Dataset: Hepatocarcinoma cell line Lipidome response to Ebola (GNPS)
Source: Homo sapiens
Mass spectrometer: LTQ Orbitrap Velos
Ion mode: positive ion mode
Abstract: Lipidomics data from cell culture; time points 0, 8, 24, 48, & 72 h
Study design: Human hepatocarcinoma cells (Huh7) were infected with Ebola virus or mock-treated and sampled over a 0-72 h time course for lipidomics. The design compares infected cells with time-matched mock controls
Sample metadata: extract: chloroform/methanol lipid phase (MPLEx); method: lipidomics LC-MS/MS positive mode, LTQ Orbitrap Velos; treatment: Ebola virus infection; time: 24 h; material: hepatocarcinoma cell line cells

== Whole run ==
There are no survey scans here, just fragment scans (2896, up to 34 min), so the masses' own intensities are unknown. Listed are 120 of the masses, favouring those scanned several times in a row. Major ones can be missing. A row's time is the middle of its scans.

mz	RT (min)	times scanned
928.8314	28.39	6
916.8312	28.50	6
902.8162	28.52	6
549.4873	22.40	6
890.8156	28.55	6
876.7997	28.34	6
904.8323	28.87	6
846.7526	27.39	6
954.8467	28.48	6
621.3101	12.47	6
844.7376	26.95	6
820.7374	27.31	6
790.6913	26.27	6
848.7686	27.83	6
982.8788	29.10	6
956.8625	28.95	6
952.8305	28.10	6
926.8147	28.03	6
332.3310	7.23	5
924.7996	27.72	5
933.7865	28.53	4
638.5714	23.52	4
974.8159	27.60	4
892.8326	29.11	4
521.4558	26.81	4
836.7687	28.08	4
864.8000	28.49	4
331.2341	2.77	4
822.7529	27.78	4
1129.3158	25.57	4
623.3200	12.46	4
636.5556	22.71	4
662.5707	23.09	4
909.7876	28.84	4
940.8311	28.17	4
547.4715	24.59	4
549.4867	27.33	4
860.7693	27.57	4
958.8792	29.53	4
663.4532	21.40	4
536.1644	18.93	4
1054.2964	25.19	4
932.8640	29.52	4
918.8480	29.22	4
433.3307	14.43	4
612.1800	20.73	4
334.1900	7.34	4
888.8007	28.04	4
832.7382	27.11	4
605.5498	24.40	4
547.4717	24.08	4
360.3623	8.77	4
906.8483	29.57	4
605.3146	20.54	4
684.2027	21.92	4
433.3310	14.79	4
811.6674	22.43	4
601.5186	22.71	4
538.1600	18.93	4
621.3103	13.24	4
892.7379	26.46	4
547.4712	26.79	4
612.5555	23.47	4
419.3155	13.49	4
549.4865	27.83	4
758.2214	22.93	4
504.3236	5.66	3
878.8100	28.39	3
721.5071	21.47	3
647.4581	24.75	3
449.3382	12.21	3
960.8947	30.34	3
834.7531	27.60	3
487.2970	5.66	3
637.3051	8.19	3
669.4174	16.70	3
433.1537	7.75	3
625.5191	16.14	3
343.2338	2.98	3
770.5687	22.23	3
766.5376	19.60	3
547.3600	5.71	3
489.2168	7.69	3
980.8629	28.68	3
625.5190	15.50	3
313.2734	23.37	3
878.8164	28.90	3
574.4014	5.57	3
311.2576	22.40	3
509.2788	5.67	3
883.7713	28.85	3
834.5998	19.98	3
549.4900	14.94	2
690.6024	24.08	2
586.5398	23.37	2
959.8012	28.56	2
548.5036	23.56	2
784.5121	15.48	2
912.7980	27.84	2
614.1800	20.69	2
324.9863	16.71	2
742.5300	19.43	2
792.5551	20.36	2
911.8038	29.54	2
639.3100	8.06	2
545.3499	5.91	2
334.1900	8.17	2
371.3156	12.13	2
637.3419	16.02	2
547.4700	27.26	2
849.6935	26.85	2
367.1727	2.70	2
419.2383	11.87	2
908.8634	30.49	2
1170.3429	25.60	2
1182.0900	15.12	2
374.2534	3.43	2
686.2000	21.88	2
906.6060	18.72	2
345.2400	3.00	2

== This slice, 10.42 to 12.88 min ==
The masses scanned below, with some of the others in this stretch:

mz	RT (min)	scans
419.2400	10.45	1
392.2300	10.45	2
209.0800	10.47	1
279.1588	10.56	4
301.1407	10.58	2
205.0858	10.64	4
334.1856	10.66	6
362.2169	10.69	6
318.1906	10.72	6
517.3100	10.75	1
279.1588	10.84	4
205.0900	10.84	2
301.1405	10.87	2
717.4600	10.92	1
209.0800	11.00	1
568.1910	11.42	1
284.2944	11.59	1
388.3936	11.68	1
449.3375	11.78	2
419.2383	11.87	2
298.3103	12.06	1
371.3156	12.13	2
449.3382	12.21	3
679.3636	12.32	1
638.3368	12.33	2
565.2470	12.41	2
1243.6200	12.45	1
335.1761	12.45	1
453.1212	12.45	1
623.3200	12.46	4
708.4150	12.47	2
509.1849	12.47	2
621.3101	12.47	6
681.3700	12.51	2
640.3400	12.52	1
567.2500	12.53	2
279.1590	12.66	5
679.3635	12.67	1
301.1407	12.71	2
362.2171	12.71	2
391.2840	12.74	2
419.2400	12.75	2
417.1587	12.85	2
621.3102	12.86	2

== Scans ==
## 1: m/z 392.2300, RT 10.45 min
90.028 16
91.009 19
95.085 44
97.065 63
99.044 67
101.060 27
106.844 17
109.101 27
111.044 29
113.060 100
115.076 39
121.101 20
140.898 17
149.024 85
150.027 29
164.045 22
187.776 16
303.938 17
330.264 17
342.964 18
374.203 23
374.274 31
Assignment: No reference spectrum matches. No formula scored well. Fragments with one fitting formula: 121.101 C9H13+, 115.076 C6H11O2+, 113.060 C6H9O2+, 111.044 C6H7O2+, 109.101 C8H13+, 101.060 C5H9O2+, 99.044 C5H7O2+, 97.065 C6H9O+, 95.085 C7H11+.

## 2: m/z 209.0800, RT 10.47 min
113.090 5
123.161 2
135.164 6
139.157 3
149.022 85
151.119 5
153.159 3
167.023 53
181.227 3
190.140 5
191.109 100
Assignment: Best ion formula, uncertain: C11H13O4+. A better scan would help confirm this. Much of the strong signal is not assigned to this ion.

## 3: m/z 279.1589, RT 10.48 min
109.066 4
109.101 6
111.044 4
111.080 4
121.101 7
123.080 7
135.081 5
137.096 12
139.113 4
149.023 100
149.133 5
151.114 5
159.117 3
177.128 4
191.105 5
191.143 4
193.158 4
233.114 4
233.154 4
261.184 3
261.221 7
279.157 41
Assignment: C16H23O4+; most likely C16H22O4 as [M+H]+. No structure assigned. Estimated probability 0.99.
Annotated peaks: 109.101: C8H13+; 111.044: C6H7O2+; 111.080: C7H11O+; 121.101: C9H13+; 123.080: C8H11O+; 135.081: C9H11O+; 137.096: C9H13O+; 139.113: C9H15O+; 149.023: C8H5O3+; 149.133: C11H17+; 177.128: C12H17O+; 191.143: C13H19O+ (C3H4O3 lost); 193.158: C13H21O+ (C3H2O3 lost); 279.157: precursor

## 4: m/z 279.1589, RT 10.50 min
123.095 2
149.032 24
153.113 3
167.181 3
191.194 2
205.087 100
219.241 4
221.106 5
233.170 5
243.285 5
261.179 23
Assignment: Ion formula C16H23O4+; adduct and structure open. A better scan would help confirm this.

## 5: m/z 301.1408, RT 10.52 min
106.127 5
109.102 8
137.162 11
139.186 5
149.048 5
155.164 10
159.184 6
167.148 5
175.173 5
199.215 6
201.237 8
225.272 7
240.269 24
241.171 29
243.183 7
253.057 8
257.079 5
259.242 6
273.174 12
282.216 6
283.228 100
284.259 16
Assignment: Best ion formula, uncertain: C16H22NaO4+. A better scan would help confirm this. Much of the strong signal is not assigned to this ion.

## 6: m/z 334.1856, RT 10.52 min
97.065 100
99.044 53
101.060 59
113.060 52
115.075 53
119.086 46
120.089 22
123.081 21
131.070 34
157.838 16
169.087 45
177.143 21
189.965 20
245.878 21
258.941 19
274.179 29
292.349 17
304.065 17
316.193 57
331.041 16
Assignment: Best ion formula, uncertain: C15H28NO7+. This spectrum alone may not be enough to confirm it. Estimated probability 0.80.
Annotated peaks: 97.065: C6H9O+; 99.044: C5H7O2+; 101.060: C5H9O2+; 113.060: C6H9O2+; 115.075: C6H11O2+; 119.086: C9H11+; 123.081: C8H11O+; 131.070: C6H11O3+; 169.087: C9H13O3+

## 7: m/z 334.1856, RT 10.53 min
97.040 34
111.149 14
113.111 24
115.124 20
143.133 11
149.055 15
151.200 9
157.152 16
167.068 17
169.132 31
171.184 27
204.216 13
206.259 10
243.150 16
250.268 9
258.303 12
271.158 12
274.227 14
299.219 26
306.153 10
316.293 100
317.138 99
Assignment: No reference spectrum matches. No formula scored well. Fragments with one fitting formula: 115.124 C6H15N2+, 97.040 C4H5N2O+.

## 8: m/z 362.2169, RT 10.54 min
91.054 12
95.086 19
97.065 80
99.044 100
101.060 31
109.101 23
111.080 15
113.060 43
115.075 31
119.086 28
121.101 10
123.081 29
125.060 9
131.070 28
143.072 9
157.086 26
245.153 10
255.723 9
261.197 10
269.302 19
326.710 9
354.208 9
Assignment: C17H32NO7+; most likely C17H28O7 as [M+NH4]+. No structure assigned. Estimated probability 0.77.
Annotated peaks: 91.054: C7H7+; 95.086: C7H11+; 97.065: C6H9O+; 99.044: C5H7O2+; 101.060: C5H9O2+; 109.101: C8H13+; 111.080: C7H11O+; 113.060: C6H9O2+; 115.075: C6H11O2+; 119.086: C9H11+; 121.101: C9H13+; 123.081: C8H11O+; 125.060: C7H9O2+; 131.070: C6H11O3+; 157.086: C8H13O3+; 245.153: C16H21O2+

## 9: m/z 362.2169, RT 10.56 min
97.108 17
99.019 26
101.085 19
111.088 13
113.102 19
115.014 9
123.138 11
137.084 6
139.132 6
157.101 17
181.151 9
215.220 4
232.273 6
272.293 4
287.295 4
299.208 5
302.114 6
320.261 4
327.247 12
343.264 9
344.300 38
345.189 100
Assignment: Ion formula C17H32NO7+; adduct and structure open. A better scan would help confirm this.

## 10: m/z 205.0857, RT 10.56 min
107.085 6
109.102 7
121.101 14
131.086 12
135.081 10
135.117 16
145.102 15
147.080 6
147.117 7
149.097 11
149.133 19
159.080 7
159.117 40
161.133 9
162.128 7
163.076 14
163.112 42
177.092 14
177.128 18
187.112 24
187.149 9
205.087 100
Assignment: Best ion formula, uncertain: C12H13O3+. A better scan would help confirm this.

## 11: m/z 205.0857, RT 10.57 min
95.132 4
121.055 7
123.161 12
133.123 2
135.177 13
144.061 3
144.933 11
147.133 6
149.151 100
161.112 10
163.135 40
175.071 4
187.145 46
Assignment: Best ion formula, uncertain: C12H13O3+. A better scan would help confirm this. Much of the strong signal is not assigned to this ion.

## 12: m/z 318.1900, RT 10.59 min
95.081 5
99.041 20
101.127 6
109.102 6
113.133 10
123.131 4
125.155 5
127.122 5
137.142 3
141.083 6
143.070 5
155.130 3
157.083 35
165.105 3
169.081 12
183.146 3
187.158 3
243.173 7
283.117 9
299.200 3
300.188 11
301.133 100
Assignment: Ion formula C15H28NO6+; adduct and structure open. A better scan would help confirm this. Much of the strong signal is not assigned to this ion.

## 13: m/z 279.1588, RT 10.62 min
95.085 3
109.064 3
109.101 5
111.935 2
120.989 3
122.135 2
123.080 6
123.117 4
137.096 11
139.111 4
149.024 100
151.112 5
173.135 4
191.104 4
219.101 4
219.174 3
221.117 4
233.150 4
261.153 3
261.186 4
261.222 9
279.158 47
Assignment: C16H23O4+; most likely C16H22O4 as [M+H]+. No structure assigned. Estimated probability 0.94. Likely class: Benzene and substituted derivatives.
Annotated peaks: 109.101: C8H13+; 123.080: C8H11O+; 123.117: C9H15+; 137.096: C9H13O+; 149.024: C8H5O3+; 151.112: C10H15O+; 279.158: precursor

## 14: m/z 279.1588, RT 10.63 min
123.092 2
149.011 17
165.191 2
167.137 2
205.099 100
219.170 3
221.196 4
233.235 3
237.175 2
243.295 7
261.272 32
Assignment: Ion formula C16H23O4+; adduct and structure open. A better scan would help confirm this.

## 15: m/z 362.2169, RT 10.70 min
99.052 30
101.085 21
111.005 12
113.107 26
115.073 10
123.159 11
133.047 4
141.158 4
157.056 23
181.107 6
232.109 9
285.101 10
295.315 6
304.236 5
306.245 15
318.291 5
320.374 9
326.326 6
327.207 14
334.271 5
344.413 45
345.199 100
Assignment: Ion formula C17H32NO7+; adduct and structure open. A better scan would help confirm this. Much of the strong signal is not assigned to this ion.

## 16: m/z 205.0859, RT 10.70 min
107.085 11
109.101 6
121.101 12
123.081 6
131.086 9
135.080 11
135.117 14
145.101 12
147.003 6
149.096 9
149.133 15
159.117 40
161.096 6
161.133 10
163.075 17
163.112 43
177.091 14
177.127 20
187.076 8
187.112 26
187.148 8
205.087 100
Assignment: Best ion formula, uncertain: C12H13O3+. A better scan would help confirm this.

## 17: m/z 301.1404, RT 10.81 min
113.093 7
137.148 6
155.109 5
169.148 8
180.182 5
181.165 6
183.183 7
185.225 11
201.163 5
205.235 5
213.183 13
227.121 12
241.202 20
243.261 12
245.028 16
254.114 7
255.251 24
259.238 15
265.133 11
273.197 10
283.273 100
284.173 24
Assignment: Best ion formula, uncertain: C16H22NaO4+. A better scan would help confirm this. Much of the strong signal is not assigned to this ion.

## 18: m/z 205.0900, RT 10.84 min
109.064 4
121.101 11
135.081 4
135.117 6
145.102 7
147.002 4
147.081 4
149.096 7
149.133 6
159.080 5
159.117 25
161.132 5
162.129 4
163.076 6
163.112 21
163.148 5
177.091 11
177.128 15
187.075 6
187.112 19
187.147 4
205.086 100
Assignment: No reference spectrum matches. No formula scored well.

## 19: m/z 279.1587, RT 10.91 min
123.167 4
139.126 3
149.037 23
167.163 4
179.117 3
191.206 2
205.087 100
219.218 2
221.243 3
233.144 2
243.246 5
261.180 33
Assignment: Best ion formula, uncertain: C16H23O4+. Estimated probability 0.85.
Annotated peaks: 205.087: C12H13O3+ (C4H10O lost)

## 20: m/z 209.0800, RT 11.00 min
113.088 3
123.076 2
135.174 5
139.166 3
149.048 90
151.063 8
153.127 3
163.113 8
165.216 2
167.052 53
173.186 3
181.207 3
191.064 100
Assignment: Reads as siloxane background ion. A better scan would help confirm this. Estimated probability 0.93.

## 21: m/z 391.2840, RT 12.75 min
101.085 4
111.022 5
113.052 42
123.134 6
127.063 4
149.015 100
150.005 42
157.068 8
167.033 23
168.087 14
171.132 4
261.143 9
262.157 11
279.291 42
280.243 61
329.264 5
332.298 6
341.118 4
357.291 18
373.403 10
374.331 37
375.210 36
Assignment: C24H39O4+; most likely C24H38O4 as [M+H]+. No structure assigned. Much of the strong signal is not assigned to this ion.

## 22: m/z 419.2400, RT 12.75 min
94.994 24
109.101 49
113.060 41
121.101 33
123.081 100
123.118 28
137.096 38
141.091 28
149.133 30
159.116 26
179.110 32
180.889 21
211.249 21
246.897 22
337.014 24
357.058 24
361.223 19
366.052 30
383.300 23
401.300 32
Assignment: Best ion formula, uncertain: C22H36NaO6+. Estimated probability 0.66.
Annotated peaks: 109.101: C8H13+; 113.060: C6H9O2+; 121.101: C9H13+; 123.081: C8H11O+; 123.118: C9H15+; 137.096: C9H13O+; 141.091: C8H13O2+; 149.133: C11H17+

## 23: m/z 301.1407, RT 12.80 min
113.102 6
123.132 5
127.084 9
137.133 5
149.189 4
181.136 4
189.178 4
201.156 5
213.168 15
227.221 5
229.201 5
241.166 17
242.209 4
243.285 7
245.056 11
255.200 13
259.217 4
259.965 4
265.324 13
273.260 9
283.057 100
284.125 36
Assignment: Ion formula C16H22NaO4+; adduct and structure open. Another ion of the same compound would help confirm this. Much of the strong signal is not assigned to this ion.

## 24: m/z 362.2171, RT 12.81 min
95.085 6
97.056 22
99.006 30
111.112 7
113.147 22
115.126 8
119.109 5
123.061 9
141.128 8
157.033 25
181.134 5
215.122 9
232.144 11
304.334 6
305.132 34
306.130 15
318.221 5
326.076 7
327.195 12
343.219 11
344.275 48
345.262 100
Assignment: Ion formula C17H32NO7+; adduct and structure open. A better scan would help confirm this. Much of the strong signal is not assigned to this ion.

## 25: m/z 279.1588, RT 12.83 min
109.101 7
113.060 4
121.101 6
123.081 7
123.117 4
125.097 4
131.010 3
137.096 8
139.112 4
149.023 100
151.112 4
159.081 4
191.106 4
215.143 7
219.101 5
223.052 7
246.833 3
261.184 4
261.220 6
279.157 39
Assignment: C16H23O4+; most likely C16H22O4 as [M+H]+. No structure assigned. Estimated probability 0.89.
Annotated peaks: 109.101: C8H13+; 113.060: C6H9O2+; 121.101: C9H13+; 123.081: C8H11O+; 137.096: C9H13O+; 149.023: C8H5O3+; 151.112: C10H15O+; 159.081: C11H11O+; 191.106: C12H15O2+ (C4H8O2 lost); 215.143: C15H19O+ (CH2O2 + H2O lost); 219.101: C13H15O3+ (C3H8O lost); 279.157: precursor

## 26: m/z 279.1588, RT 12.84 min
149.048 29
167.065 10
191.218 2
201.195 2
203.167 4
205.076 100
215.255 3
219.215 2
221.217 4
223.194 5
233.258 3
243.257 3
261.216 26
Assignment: Ion formula C16H23O4+; adduct and structure open. A better scan would help confirm this. Much of the strong signal is not assigned to this ion.

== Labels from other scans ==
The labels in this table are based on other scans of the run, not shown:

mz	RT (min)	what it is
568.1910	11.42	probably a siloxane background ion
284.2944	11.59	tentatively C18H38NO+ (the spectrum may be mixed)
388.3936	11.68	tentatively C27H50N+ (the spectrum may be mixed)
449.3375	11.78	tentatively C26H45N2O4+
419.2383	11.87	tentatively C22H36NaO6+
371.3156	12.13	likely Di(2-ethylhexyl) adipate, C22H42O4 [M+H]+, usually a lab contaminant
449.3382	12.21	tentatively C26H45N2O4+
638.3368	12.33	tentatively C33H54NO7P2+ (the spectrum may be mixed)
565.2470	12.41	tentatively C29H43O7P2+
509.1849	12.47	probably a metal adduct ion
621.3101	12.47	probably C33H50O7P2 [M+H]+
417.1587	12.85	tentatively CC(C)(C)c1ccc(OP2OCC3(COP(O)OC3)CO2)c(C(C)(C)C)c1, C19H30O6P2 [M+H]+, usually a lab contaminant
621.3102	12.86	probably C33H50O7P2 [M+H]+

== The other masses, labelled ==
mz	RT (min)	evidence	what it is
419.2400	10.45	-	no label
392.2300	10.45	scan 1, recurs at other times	no label (perhaps background, or a peak's tail)
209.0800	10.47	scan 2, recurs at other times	tentatively C11H13O4+ (the spectrum may be mixed) (perhaps background, or a peak's tail)
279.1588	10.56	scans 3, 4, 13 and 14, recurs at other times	probably C16H22O4 [M+H]+ (perhaps background, or a peak's tail)
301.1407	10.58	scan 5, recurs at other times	tentatively C16H22NaO4+ (the spectrum may be mixed) (perhaps background, or a peak's tail)
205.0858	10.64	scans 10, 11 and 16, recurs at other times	tentatively C12H13O3+ (perhaps background, or a peak's tail)
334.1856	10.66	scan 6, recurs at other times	tentatively C15H28NO7+ (perhaps background, or a peak's tail)
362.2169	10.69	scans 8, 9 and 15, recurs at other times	probably C17H28O7 [M+NH4]+ (perhaps background, or a peak's tail)
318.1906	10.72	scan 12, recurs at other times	probably C15H28NO6+ (the spectrum may be mixed) (perhaps background, or a peak's tail)
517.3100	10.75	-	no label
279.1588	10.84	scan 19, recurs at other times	tentatively C16H23O4+ (perhaps background, or a peak's tail)
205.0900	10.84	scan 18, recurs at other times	no label (perhaps background, or a peak's tail)
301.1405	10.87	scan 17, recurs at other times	tentatively C16H22NaO4+ (the spectrum may be mixed) (perhaps background, or a peak's tail)
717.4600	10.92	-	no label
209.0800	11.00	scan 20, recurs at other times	probably a siloxane background ion (perhaps background, or a peak's tail)
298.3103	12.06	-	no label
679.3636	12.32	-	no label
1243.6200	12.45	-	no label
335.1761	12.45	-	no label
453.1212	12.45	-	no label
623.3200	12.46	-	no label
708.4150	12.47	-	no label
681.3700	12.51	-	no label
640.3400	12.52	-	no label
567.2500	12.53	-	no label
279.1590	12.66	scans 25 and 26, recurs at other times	probably C16H22O4 [M+H]+ (perhaps background, or a peak's tail)
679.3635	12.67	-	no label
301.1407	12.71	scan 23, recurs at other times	probably C16H22NaO4+ (the spectrum may be mixed) (perhaps background, or a peak's tail)
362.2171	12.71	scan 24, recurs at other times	probably C17H32NO7+ (the spectrum may be mixed) (perhaps background, or a peak's tail)
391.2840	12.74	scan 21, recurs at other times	probably C24H38O4 [M+H]+ (the spectrum may be mixed) (perhaps background, or a peak's tail)
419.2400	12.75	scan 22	tentatively C22H36NaO6+